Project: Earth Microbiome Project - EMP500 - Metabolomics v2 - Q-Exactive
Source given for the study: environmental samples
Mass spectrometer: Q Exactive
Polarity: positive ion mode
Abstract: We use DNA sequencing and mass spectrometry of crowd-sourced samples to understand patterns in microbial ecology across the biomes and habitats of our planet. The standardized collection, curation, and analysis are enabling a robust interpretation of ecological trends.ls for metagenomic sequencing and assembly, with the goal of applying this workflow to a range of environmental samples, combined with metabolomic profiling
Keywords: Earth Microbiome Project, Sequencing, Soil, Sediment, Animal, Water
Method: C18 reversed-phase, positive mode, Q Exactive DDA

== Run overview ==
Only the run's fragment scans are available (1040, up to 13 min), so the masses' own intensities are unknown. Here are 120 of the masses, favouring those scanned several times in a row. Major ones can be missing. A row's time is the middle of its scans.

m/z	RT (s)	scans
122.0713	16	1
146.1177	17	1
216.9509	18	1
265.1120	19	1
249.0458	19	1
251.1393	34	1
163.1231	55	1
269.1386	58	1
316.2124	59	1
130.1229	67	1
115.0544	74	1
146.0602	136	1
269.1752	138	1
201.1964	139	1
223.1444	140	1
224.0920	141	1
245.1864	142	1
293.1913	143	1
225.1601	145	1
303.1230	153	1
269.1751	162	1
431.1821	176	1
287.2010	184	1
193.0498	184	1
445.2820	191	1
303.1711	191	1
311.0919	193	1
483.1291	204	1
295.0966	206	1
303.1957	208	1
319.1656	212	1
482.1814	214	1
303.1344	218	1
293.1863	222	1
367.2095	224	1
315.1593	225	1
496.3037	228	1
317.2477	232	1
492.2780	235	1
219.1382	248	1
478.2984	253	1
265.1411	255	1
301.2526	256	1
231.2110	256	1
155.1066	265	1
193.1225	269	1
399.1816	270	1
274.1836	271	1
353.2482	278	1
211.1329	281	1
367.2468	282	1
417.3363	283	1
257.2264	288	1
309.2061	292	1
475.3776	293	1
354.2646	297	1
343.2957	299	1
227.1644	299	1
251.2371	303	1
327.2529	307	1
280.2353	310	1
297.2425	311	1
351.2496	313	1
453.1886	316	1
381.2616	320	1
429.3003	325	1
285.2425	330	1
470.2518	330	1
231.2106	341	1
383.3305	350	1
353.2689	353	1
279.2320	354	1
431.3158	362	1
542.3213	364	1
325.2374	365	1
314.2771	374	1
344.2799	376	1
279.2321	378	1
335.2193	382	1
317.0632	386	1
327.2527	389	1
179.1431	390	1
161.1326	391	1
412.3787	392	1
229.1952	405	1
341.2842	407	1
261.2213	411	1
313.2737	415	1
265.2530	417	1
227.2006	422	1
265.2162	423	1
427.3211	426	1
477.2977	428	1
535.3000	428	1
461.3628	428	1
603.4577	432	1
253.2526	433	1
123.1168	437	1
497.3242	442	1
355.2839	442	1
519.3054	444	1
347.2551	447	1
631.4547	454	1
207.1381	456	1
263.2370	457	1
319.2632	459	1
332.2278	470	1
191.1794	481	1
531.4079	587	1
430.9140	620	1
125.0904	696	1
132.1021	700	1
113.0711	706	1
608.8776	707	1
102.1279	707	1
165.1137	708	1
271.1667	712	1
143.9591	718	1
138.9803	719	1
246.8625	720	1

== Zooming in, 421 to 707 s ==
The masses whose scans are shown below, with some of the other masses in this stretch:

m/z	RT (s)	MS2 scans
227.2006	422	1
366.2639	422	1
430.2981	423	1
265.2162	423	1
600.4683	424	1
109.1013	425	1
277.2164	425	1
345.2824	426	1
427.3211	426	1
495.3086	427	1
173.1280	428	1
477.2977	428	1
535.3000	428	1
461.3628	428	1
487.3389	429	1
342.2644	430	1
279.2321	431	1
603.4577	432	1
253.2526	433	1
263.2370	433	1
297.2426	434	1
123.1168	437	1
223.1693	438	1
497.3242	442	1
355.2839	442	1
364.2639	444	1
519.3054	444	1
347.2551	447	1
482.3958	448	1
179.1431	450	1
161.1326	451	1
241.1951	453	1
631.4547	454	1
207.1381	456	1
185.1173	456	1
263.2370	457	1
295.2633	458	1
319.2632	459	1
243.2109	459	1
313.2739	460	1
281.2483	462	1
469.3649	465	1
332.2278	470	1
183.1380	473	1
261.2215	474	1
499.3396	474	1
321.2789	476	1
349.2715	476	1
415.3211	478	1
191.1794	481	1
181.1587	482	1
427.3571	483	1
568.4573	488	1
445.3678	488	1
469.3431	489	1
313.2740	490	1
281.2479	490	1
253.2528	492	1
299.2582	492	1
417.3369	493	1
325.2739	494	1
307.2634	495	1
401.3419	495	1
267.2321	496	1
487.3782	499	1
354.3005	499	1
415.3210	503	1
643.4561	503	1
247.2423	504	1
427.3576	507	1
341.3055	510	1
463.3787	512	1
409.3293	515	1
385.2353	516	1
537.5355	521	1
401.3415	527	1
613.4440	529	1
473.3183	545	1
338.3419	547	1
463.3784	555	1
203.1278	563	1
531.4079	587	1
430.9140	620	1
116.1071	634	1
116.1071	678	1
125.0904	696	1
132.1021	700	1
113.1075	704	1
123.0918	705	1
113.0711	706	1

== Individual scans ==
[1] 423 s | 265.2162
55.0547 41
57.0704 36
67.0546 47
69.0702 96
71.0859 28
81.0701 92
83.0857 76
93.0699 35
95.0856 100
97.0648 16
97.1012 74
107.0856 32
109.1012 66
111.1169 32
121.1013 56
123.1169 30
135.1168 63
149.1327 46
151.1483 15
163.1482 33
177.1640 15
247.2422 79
The ion is C17H29O2+.
Assigned peaks:
177.1640 = C13H21+
163.1482 = C12H19+
151.1483 = C11H19+
149.1327 = C11H17+
135.1168 = C10H15+
123.1169 = C9H15+
111.1169 = C8H15+
109.1012 = C8H13+
107.0856 = C8H11+
97.1012 = C7H13+
97.0648 = C6H9O+
95.0856 = C7H11+
93.0699 = C7H9+
83.0857 = C6H11+
81.0701 = C6H9+
71.0859 = C5H11+
69.0702 = C5H9+
67.0546 = C5H7+
57.0704 = C4H9+
55.0547 = C4H7+

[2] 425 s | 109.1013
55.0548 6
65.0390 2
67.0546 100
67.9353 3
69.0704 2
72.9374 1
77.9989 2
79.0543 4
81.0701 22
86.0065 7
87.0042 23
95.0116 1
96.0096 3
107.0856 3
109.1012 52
The ion is C8H13+. May be an in-source fragment.
Assigned peaks:
109.1012 = C8H13+ (precursor)
81.0701 = C6H9+
67.0546 = C5H7+
55.0548 = C4H7+

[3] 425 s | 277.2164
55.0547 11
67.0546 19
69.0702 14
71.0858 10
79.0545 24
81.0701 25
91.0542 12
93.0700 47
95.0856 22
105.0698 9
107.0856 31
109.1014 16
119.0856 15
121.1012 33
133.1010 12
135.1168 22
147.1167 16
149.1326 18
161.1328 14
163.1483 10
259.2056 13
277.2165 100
The ion is C18H29O2+.
Assigned peaks:
277.2165 = C18H29O2+ (precursor)
259.2056 = C18H27O+
163.1483 = C12H19+
161.1328 = C12H17+
149.1326 = C11H17+
147.1167 = C11H15+
135.1168 = C10H15+
133.1010 = C10H13+
119.0856 = C9H11+
109.1014 = C8H13+
107.0856 = C8H11+
105.0698 = C8H9+
95.0856 = C7H11+
93.0700 = C7H9+
91.0542 = C7H7+
81.0701 = C6H9+
79.0545 = C6H7+
71.0858 = C5H11+
69.0702 = C5H9+
67.0546 = C5H7+
55.0547 = C4H7+

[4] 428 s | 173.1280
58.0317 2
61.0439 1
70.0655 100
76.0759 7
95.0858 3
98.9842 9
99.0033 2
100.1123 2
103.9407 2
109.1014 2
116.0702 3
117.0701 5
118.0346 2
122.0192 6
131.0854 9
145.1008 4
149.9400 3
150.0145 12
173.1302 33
By mass alone: 76.0759 C3H10NO+, 70.0655 C4H8N+. Possible markers: 70.0655 (proline immonium).

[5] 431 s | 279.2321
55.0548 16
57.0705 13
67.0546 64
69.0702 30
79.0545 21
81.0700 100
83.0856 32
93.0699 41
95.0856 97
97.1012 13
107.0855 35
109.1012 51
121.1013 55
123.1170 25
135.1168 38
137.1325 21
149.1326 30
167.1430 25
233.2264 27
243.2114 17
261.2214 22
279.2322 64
The ion is C18H31O2+.
Assigned peaks:
279.2322 = C18H31O2+ (precursor)
261.2214 = C18H29O+
243.2114 = C18H27+
233.2264 = C17H29+
167.1430 = C11H19O+
149.1326 = C11H17+
137.1325 = C10H17+
135.1168 = C10H15+
123.1170 = C9H15+
109.1012 = C8H13+
107.0855 = C8H11+
97.1012 = C7H13+
95.0856 = C7H11+
93.0699 = C7H9+
83.0856 = C6H11+
81.0700 = C6H9+
79.0545 = C6H7+
69.0702 = C5H9+
67.0546 = C5H7+
57.0705 = C4H9+
55.0548 = C4H7+

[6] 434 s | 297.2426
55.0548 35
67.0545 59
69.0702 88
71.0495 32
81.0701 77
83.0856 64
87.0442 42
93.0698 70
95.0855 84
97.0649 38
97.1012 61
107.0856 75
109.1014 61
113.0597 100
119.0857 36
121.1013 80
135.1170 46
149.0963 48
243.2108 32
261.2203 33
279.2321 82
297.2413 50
Probably FA 18:2;O, C18H32O3, as [M+H]+.
Assigned peaks:
297.2413 = C18H33O3+ (precursor)
279.2321 = C18H31O2+
243.2108 = C18H27+
149.0963 = C10H13O+
135.1170 = C10H15+
119.0857 = C9H11+
113.0597 = C6H9O2+
109.1014 = C8H13+
107.0856 = C8H11+
97.1012 = C7H13+
97.0649 = C6H9O+
95.0855 = C7H11+
93.0698 = C7H9+
87.0442 = C4H7O2+
83.0856 = C6H11+
81.0701 = C6H9+
71.0495 = C4H7O+
69.0702 = C5H9+
67.0545 = C5H7+
55.0548 = C4H7+

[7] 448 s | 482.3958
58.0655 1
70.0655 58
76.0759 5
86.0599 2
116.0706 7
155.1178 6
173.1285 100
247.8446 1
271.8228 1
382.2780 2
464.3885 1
Formula C27H51N3O4 ([M+H]+), rings plus double bonds: 4. No structure assigned.
Assigned peaks:
173.1285 = C8H17N2O2+
155.1178 = C8H15N2O+
116.0706 = C5H10NO2+
76.0759 = C3H10NO+
70.0655 = C4H8N+

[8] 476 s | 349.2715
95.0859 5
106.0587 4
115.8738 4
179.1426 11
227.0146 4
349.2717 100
The ion is C20H38NaO3+. Another ion of the same compound would help confirm this.
Assigned peaks:
349.2717 = C20H38NaO3+ (precursor)
179.1426 = C12H19O+
95.0859 = C7H11+

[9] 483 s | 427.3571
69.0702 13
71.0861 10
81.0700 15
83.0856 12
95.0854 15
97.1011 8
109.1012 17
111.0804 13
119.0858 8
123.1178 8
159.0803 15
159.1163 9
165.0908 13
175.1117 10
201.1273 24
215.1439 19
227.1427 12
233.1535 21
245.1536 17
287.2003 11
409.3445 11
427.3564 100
The ion is C29H47O2+.
Assigned peaks:
427.3564 = C29H47O2+ (precursor)
287.2003 = C19H27O2+
245.1536 = C16H21O2+
233.1535 = C15H21O2+
227.1427 = C16H19O+
215.1439 = C15H19O+
201.1273 = C14H17O+
175.1117 = C12H15O+
165.0908 = C10H13O2+
159.1163 = C12H15+
159.0803 = C11H11O+
123.1178 = C9H15+
119.0858 = C9H11+
111.0804 = C7H11O+
109.1012 = C8H13+
97.1011 = C7H13+
95.0854 = C7H11+
83.0856 = C6H11+
81.0700 = C6H9+
71.0861 = C5H11+
69.0702 = C5H9+

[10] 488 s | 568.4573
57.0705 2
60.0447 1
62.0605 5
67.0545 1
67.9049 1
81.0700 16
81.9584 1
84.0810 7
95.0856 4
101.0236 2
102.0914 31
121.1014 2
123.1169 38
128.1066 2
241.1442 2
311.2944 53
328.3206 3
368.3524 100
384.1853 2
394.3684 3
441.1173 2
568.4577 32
The ion is C33H62NO6+.
Assigned peaks:
568.4577 = C33H62NO6+ (precursor)
368.3524 = C23H46NO2+
311.2944 = C20H39O2+
123.1169 = C9H15+
102.0914 = C5H12NO+
84.0810 = C5H10N+
81.0700 = C6H9+
62.0605 = C2H8NO+

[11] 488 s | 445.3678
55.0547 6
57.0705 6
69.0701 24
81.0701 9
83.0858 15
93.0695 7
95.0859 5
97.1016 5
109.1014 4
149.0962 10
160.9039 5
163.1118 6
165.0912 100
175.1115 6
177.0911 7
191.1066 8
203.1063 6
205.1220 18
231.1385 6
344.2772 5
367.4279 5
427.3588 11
The ion is C29H49O3+.
Assigned peaks:
231.1385 = C15H19O2+
205.1220 = C13H17O2+
203.1063 = C13H15O2+
191.1066 = C12H15O2+
177.0911 = C11H13O2+
175.1115 = C12H15O+
165.0912 = C10H13O2+
163.1118 = C11H15O+
149.0962 = C10H13O+
109.1014 = C8H13+
97.1016 = C7H13+
95.0859 = C7H11+
93.0695 = C7H9+
83.0858 = C6H11+
81.0701 = C6H9+
69.0701 = C5H9+
57.0705 = C4H9+
55.0547 = C4H7+

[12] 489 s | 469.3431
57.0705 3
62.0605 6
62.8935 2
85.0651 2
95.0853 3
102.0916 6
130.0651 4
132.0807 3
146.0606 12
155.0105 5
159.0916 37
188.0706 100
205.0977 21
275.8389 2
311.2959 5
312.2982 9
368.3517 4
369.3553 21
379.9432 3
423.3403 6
C29H45N2O3+; most likely C29H44N2O3 as [M+H]+. No structure assigned.
Assigned peaks:
205.0977 = C11H13N2O2+
188.0706 = C11H10NO2+
159.0916 = C10H11N2+
146.0606 = C9H8NO+
130.0651 = C9H8N+
102.0916 = C5H12NO+
62.0605 = C2H8NO+

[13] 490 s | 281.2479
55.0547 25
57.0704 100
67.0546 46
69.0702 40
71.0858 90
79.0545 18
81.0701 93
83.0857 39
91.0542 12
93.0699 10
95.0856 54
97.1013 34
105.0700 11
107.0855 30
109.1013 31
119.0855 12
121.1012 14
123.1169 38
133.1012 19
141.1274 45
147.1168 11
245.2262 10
The ion is C18H33O2+. Class: Fatty Acyls.
Assigned peaks:
245.2262 = C18H29+
147.1168 = C11H15+
141.1274 = C9H17O+
133.1012 = C10H13+
123.1169 = C9H15+
119.0855 = C9H11+
109.1013 = C8H13+
107.0855 = C8H11+
105.0700 = C8H9+
97.1013 = C7H13+
95.0856 = C7H11+
93.0699 = C7H9+
91.0542 = C7H7+
83.0857 = C6H11+
81.0701 = C6H9+
79.0545 = C6H7+
71.0858 = C5H11+
69.0702 = C5H9+
67.0546 = C5H7+
57.0704 = C4H9+
55.0547 = C4H7+

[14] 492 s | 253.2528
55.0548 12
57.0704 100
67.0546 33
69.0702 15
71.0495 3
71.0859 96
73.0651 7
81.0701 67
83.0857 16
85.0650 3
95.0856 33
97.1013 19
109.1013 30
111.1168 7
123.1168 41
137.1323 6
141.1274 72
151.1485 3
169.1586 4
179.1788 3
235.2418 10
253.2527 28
The ion is C17H33O+.
Assigned peaks:
253.2527 = C17H33O+ (precursor)
235.2418 = C17H31+
169.1586 = C11H21O+
141.1274 = C9H17O+
137.1323 = C10H17+
123.1168 = C9H15+
111.1168 = C8H15+
109.1013 = C8H13+
97.1013 = C7H13+
95.0856 = C7H11+
83.0857 = C6H11+
81.0701 = C6H9+
73.0651 = C4H9O+
71.0859 = C5H11+
69.0702 = C5H9+
67.0546 = C5H7+
57.0704 = C4H9+
55.0548 = C4H7+

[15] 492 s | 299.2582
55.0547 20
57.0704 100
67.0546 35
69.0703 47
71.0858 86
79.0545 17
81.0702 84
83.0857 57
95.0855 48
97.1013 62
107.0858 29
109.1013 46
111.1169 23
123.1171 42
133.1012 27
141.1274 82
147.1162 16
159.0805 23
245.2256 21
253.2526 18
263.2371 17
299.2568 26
The ion is C18H35O3+. Class: Fatty Acyls.
Assigned peaks:
299.2568 = C18H35O3+ (precursor)
263.2371 = C18H31O+
253.2526 = C17H33O+
245.2256 = C18H29+
147.1162 = C11H15+
141.1274 = C9H17O+
133.1012 = C10H13+
123.1171 = C9H15+
111.1169 = C8H15+
109.1013 = C8H13+
107.0858 = C8H11+
97.1013 = C7H13+
95.0855 = C7H11+
83.0857 = C6H11+
81.0702 = C6H9+
79.0545 = C6H7+
71.0858 = C5H11+
69.0703 = C5H9+
67.0546 = C5H7+
57.0704 = C4H9+
55.0547 = C4H7+

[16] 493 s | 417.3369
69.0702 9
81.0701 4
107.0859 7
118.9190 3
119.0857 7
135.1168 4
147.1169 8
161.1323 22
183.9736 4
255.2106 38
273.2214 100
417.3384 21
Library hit: Tigogenin; C27H44O3; [M+H]+; CC1CCC2(OC1)OC1CC3C4CCC5CC(O)CCC5(C)C4CCC3(C)C1C2C.
Assigned peaks:
417.3384 = C27H45O3+ (precursor)
273.2214 = C19H29O+
255.2106 = C19H27+
161.1323 = C12H17+
147.1169 = C11H15+
135.1168 = C10H15+
81.0701 = C6H9+
69.0702 = C5H9+

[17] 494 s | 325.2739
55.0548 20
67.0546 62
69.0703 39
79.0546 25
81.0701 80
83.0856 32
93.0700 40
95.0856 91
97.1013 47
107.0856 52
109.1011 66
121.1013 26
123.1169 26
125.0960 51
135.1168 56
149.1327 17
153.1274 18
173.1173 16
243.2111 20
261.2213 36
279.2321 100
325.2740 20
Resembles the [M+H]+ spectrum of FA 18:2;O (m/z 297.2424); the precursor differs by +C2H4. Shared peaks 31, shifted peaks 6. That gives C20H36O3 ([M+H]+). Suggests C2H4 more (chain two carbons longer, or two methyls). The scaffold is a hypothesis.
Assigned peaks:
325.2740 = C20H37O3+ (precursor)
279.2321 = C18H31O2+
261.2213 = C18H29O+
243.2111 = C18H27+
153.1274 = C10H17O+
149.1327 = C11H17+
135.1168 = C10H15+
125.0960 = C8H13O+
123.1169 = C9H15+
109.1011 = C8H13+
107.0856 = C8H11+
97.1013 = C7H13+
95.0856 = C7H11+
93.0700 = C7H9+
83.0856 = C6H11+
81.0701 = C6H9+
79.0546 = C6H7+
69.0703 = C5H9+
67.0546 = C5H7+
55.0548 = C4H7+

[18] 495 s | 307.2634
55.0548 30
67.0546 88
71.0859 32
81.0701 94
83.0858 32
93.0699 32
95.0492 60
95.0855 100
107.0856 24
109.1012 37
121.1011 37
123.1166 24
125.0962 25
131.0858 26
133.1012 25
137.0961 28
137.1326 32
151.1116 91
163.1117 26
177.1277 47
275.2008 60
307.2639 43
The ion is C20H35O2+.
Assigned peaks:
307.2639 = C20H35O2+ (precursor)
177.1277 = C12H17O+
163.1117 = C11H15O+
151.1116 = C10H15O+
137.1326 = C10H17+
137.0961 = C9H13O+
133.1012 = C10H13+
131.0858 = C10H11+
125.0962 = C8H13O+
123.1166 = C9H15+
109.1012 = C8H13+
107.0856 = C8H11+
95.0855 = C7H11+
95.0492 = C6H7O+
93.0699 = C7H9+
83.0858 = C6H11+
81.0701 = C6H9+
71.0859 = C5H11+
67.0546 = C5H7+
55.0548 = C4H7+

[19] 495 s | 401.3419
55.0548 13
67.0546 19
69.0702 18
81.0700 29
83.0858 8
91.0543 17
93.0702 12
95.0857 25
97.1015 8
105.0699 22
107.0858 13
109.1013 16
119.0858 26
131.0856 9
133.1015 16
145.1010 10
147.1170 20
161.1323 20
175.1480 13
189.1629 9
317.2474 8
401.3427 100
The ion is C27H45O2+.
Assigned peaks:
401.3427 = C27H45O2+ (precursor)
317.2474 = C21H33O2+
189.1629 = C14H21+
175.1480 = C13H19+
161.1323 = C12H17+
147.1170 = C11H15+
145.1010 = C11H13+
133.1015 = C10H13+
131.0856 = C10H11+
119.0858 = C9H11+
109.1013 = C8H13+
107.0858 = C8H11+
105.0699 = C8H9+
97.1015 = C7H13+
95.0857 = C7H11+
93.0702 = C7H9+
91.0543 = C7H7+
83.0858 = C6H11+
81.0700 = C6H9+
69.0702 = C5H9+
67.0546 = C5H7+
55.0548 = C4H7+

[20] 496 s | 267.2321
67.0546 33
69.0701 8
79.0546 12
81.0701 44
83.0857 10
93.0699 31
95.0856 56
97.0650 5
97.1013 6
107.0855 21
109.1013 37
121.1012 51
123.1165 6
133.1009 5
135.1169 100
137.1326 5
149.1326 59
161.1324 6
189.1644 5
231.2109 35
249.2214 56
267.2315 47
The ion is C17H31O2+.
Assigned peaks:
267.2315 = C17H31O2+ (precursor)
249.2214 = C17H29O+
231.2109 = C17H27+
189.1644 = C14H21+
149.1326 = C11H17+
137.1326 = C10H17+
135.1169 = C10H15+
133.1009 = C10H13+
123.1165 = C9H15+
109.1013 = C8H13+
107.0855 = C8H11+
97.1013 = C7H13+
97.0650 = C6H9O+
95.0856 = C7H11+
93.0699 = C7H9+
83.0857 = C6H11+
81.0701 = C6H9+
79.0546 = C6H7+
69.0701 = C5H9+
67.0546 = C5H7+

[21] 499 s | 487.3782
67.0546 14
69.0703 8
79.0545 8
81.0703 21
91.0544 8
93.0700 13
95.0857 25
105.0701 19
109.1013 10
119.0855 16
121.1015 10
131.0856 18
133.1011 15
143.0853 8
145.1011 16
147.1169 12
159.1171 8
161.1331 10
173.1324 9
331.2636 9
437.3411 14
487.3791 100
The ion is C31H51O4+.
Assigned peaks:
487.3791 = C31H51O4+ (precursor)
437.3411 = C30H45O2+
331.2636 = C22H35O2+
173.1324 = C13H17+
161.1331 = C12H17+
159.1171 = C12H15+
147.1169 = C11H15+
145.1011 = C11H13+
143.0853 = C11H11+
133.1011 = C10H13+
131.0856 = C10H11+
119.0855 = C9H11+
109.1013 = C8H13+
105.0701 = C8H9+
95.0857 = C7H11+
93.0700 = C7H9+
91.0544 = C7H7+
81.0703 = C6H9+
79.0545 = C6H7+
69.0703 = C5H9+
67.0546 = C5H7+

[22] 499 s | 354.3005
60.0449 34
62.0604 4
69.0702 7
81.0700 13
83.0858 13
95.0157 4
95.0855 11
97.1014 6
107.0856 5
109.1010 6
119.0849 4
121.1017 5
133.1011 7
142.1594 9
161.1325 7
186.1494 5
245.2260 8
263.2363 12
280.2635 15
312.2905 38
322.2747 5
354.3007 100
The ion is C21H40NO3+.
Assigned peaks:
354.3007 = C21H40NO3+ (precursor)
322.2747 = C20H36NO2+
312.2905 = C19H38NO2+
280.2635 = C18H34NO+
263.2363 = C18H31O+
245.2260 = C18H29+
186.1494 = C10H20NO2+
161.1325 = C12H17+
142.1594 = C9H20N+
133.1011 = C10H13+
119.0849 = C9H11+
109.1010 = C8H13+
107.0856 = C8H11+
97.1014 = C7H13+
95.0855 = C7H11+
83.0858 = C6H11+
81.0700 = C6H9+
69.0702 = C5H9+
62.0604 = C2H8NO+
60.0449 = C2H6NO+

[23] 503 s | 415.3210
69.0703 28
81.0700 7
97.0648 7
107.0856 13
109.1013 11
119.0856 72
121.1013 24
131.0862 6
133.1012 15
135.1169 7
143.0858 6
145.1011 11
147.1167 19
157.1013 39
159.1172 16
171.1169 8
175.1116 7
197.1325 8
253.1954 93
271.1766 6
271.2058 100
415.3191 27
diosgenin, C27H42O3, [M+H]+, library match (level 2). SMILES C1CC2C(CC=C3CC(O)CCC32C)C2CC3OC4(CCC(C)CO4)C(C)C3C12C Regioisomers cannot be ruled out by MS2.
Assigned peaks:
415.3191 = C27H43O3+ (precursor)
271.2058 = C19H27O+
253.1954 = C19H25+
197.1325 = C15H17+
175.1116 = C12H15O+
171.1169 = C13H15+
159.1172 = C12H15+
157.1013 = C12H13+
147.1167 = C11H15+
145.1011 = C11H13+
143.0858 = C11H11+
135.1169 = C10H15+
133.1012 = C10H13+
131.0862 = C10H11+
119.0856 = C9H11+
109.1013 = C8H13+
107.0856 = C8H11+
97.0648 = C6H9O+
69.0703 = C5H9+

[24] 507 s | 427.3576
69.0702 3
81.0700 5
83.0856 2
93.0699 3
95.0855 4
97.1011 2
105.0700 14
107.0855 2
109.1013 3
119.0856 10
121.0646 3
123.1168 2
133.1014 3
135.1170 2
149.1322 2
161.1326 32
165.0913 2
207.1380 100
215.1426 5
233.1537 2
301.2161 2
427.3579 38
The ion is C29H47O2+.
Assigned peaks:
427.3579 = C29H47O2+ (precursor)
215.1426 = C15H19O+
207.1380 = C13H19O2+
161.1326 = C12H17+
119.0856 = C9H11+
105.0700 = C8H9+
81.0700 = C6H9+

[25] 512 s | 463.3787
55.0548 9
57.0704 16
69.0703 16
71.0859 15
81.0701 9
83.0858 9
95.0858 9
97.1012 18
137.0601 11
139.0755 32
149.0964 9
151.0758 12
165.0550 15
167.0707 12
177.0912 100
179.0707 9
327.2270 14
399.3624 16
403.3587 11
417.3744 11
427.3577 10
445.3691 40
The ion is C29H51O4+.
Assigned peaks:
445.3691 = C29H49O3+
427.3577 = C29H47O2+
399.3624 = C28H47O+
179.0707 = C10H11O3+
177.0912 = C11H13O2+
167.0707 = C9H11O3+
165.0550 = C9H9O3+
151.0758 = C9H11O2+
149.0964 = C10H13O+
139.0755 = C8H11O2+
137.0601 = C8H9O2+
97.1012 = C7H13+
95.0858 = C7H11+
83.0858 = C6H11+
81.0701 = C6H9+
71.0859 = C5H11+
69.0703 = C5H9+
57.0704 = C4H9+
55.0548 = C4H7+

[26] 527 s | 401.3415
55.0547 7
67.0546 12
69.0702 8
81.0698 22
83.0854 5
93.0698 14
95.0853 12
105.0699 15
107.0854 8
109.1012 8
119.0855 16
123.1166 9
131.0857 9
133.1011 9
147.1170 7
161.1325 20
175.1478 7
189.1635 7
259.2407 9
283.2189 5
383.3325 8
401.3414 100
The ion is C27H45O2+.
Assigned peaks:
401.3414 = C27H45O2+ (precursor)
189.1635 = C14H21+
175.1478 = C13H19+
161.1325 = C12H17+
147.1170 = C11H15+
133.1011 = C10H13+
131.0857 = C10H11+
123.1166 = C9H15+
119.0855 = C9H11+
109.1012 = C8H13+
107.0854 = C8H11+
105.0699 = C8H9+
95.0853 = C7H11+
93.0698 = C7H9+
83.0854 = C6H11+
81.0698 = C6H9+
69.0702 = C5H9+
67.0546 = C5H7+
55.0547 = C4H7+

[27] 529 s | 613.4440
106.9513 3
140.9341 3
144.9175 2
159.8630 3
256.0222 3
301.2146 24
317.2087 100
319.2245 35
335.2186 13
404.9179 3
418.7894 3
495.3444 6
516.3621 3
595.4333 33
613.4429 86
C36H62NaO6+; most likely C36H62O6 as [M+Na]+. No structure assigned.
Assigned peaks:
613.4429 = C36H62NaO6+ (precursor)
595.4333 = C36H60NaO5+
495.3444 = C30H48NaO4+
335.2186 = C18H32NaO4+
319.2245 = C18H32NaO3+
317.2087 = C18H30NaO3+
301.2146 = C18H30NaO2+

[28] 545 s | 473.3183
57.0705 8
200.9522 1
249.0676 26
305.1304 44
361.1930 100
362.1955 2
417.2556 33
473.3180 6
C29H46O3P+; most likely C29H45O3P as [M+H]+. No structure assigned. Class: Benzene and substituted derivatives.
Chance of each structure for C29H45O3P [M+H]+:
25% CC(C)(C)c1ccc(OP(C)(=O)Oc2ccc(C(C)(C)C)cc2C(C)(C)C)c(C(C)(C)C)c1
14% bis(2,4-ditert-butylphenyl) methyl phosphite, COP(Oc1ccc(C(C)(C)C)cc1C(C)(C)C)Oc1ccc(C(C)(C)C)cc1C(C)(C)C
11% Cc1cc(C(C)(C)C)c(OP(O)Oc2ccc(C(C)(C)C)cc2C(C)(C)C)c(C(C)(C)C)c1
50% none of these
Assigned peaks:
473.3180 = C29H46O3P+ (precursor)
417.2556 = C25H38O3P+
361.1930 = C21H30O3P+
305.1304 = C17H22O3P+
249.0676 = C13H14O3P+
57.0705 = C4H9+

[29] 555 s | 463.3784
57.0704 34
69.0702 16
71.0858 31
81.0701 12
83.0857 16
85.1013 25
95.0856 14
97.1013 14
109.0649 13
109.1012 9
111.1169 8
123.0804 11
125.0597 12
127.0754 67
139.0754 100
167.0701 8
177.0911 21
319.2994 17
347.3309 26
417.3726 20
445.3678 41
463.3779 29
The ion is C29H51O4+.
Assigned peaks:
463.3779 = C29H51O4+ (precursor)
445.3678 = C29H49O3+
417.3726 = C28H49O2+
347.3309 = C24H43O+
319.2994 = C22H39O+
177.0911 = C11H13O2+
167.0701 = C9H11O3+
139.0754 = C8H11O2+
127.0754 = C7H11O2+
125.0597 = C7H9O2+
123.0804 = C8H11O+
111.1169 = C8H15+
109.1012 = C8H13+
109.0649 = C7H9O+
97.1013 = C7H13+
95.0856 = C7H11+
85.1013 = C6H13+
83.0857 = C6H11+
81.0701 = C6H9+
71.0858 = C5H11+
69.0702 = C5H9+
57.0704 = C4H9+

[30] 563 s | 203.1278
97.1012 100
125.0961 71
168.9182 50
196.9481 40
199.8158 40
The ion is C10H19O4+.
Assigned peaks:
125.0961 = C8H13O+
97.1012 = C7H13+

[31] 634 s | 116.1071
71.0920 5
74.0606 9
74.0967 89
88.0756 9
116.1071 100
The ion is C6H14NO+.
Assigned peaks:
116.1071 = C6H14NO+ (precursor)
88.0756 = C4H10NO+
74.0967 = C4H12N+
74.0606 = C3H8NO+

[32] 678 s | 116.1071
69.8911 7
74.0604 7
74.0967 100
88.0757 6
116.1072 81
The ion is C6H14NO+.
Assigned peaks:
116.1072 = C6H14NO+ (precursor)
88.0757 = C4H10NO+
74.0967 = C4H12N+
74.0604 = C3H8NO+

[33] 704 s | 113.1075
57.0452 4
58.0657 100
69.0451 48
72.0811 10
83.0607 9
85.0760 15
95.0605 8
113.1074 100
C6H13N2+; most likely C6H12N2 as [M+H]+. No structure assigned.
Chance of each structure for C6H13N2 [M]+:
15% cyanomethyl-ethyl-dimethylazanium, CC[N+](C)(C)CC#N
85% none of these
Assigned peaks:
113.1074 = C6H13N2+ (precursor)
85.0760 = C4H9N2+
83.0607 = C4H7N2+
72.0811 = C4H10N+
69.0451 = C3H5N2+
58.0657 = C3H8N+
57.0452 = C2H5N2+

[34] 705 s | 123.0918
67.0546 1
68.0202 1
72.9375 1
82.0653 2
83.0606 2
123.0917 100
The ion is C7H11N2+.
Assigned peaks:
123.0917 = C7H11N2+ (precursor)
83.0606 = C4H7N2+
82.0653 = C5H8N+
67.0546 = C5H7+

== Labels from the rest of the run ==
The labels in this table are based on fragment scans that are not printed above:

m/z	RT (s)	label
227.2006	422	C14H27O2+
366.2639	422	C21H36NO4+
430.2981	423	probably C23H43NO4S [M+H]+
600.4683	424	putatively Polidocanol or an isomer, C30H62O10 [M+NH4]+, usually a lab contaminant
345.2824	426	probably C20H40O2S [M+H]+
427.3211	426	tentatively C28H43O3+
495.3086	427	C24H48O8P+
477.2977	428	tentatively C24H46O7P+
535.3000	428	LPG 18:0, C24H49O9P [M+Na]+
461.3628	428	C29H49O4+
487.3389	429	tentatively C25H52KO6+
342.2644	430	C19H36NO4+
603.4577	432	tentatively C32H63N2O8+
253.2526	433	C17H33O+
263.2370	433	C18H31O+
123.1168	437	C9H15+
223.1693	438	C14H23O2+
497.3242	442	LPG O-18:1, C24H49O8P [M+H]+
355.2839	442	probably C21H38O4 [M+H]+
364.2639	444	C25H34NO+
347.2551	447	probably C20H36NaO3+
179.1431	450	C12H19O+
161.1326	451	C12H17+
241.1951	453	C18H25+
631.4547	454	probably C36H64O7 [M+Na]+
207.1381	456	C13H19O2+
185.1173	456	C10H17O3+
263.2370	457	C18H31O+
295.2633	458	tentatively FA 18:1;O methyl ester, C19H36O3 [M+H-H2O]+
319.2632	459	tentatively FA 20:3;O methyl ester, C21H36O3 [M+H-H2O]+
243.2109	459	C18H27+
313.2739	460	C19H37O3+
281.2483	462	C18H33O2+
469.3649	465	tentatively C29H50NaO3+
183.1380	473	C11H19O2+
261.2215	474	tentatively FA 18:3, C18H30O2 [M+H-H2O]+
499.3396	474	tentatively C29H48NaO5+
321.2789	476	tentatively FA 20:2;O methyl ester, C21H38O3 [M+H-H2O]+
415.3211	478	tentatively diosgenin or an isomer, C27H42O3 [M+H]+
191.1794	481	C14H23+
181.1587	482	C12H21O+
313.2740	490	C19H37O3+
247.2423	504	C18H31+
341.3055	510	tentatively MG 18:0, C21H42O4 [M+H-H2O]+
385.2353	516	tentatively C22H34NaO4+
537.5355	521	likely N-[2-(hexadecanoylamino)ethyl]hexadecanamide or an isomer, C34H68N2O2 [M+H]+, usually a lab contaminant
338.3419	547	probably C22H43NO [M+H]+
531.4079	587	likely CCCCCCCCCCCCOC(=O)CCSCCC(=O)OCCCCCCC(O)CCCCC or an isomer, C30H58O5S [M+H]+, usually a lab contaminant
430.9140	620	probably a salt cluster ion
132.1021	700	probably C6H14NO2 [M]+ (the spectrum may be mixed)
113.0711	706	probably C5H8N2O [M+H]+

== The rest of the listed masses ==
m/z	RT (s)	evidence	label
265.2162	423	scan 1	C17H29O2+
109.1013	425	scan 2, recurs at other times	C8H13+ (perhaps background, or a peak's tail)
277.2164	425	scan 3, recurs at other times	C18H29O2+ (perhaps background, or a peak's tail)
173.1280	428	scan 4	unassigned
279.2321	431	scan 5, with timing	probably [M+H-H2O]+ of the molecule that gives 297.2426 (likely FA 18:2;O)
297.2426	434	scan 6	likely FA 18:2;O, C18H32O3 [M+H]+
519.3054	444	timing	probably [M+Na]+ of the molecule that gives 497.3242 (LPG O-18:1)
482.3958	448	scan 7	probably C27H51N3O4 [M+H]+
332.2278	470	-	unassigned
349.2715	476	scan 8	probably C20H38NaO3+
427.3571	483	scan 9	C29H47O2+
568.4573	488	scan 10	C33H62NO6+
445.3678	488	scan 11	C29H49O3+
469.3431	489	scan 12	probably C29H44N2O3 [M+H]+
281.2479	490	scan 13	C18H33O2+
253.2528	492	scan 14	C17H33O+
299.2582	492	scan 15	C18H35O3+
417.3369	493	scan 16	putatively Tigogenin, C27H44O3 [M+H]+
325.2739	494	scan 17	probably C20H36O3 [M+H]+
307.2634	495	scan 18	C20H35O2+
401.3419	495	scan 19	C27H45O2+
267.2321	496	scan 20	C17H31O2+
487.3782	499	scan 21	C31H51O4+
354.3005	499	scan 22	C21H40NO3+
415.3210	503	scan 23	putatively diosgenin, C27H42O3 [M+H]+
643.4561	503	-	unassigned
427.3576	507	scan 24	C29H47O2+
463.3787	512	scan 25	C29H51O4+
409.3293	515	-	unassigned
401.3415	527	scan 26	C27H45O2+
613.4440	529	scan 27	probably C36H62O6 [M+Na]+
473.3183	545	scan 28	probably C29H45O3P [M+H]+
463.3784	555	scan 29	C29H51O4+
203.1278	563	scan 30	C10H19O4+
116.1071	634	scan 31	C6H14NO+
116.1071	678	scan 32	C6H14NO+
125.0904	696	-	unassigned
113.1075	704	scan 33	probably C6H12N2 [M+H]+
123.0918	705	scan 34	C7H11N2+

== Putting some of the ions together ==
- At 434 s, 2 masses probably come from one molecule, likely FA 18:2;O (C18H32O3): 297.2426 [M+H]+ and 279.2321 [M+H-H2O]+.
- At 442 s, 2 masses probably come from one molecule, LPG O-18:1 (C24H49O8P): 497.3242 [M+H]+ and 519.3054 [M+Na]+.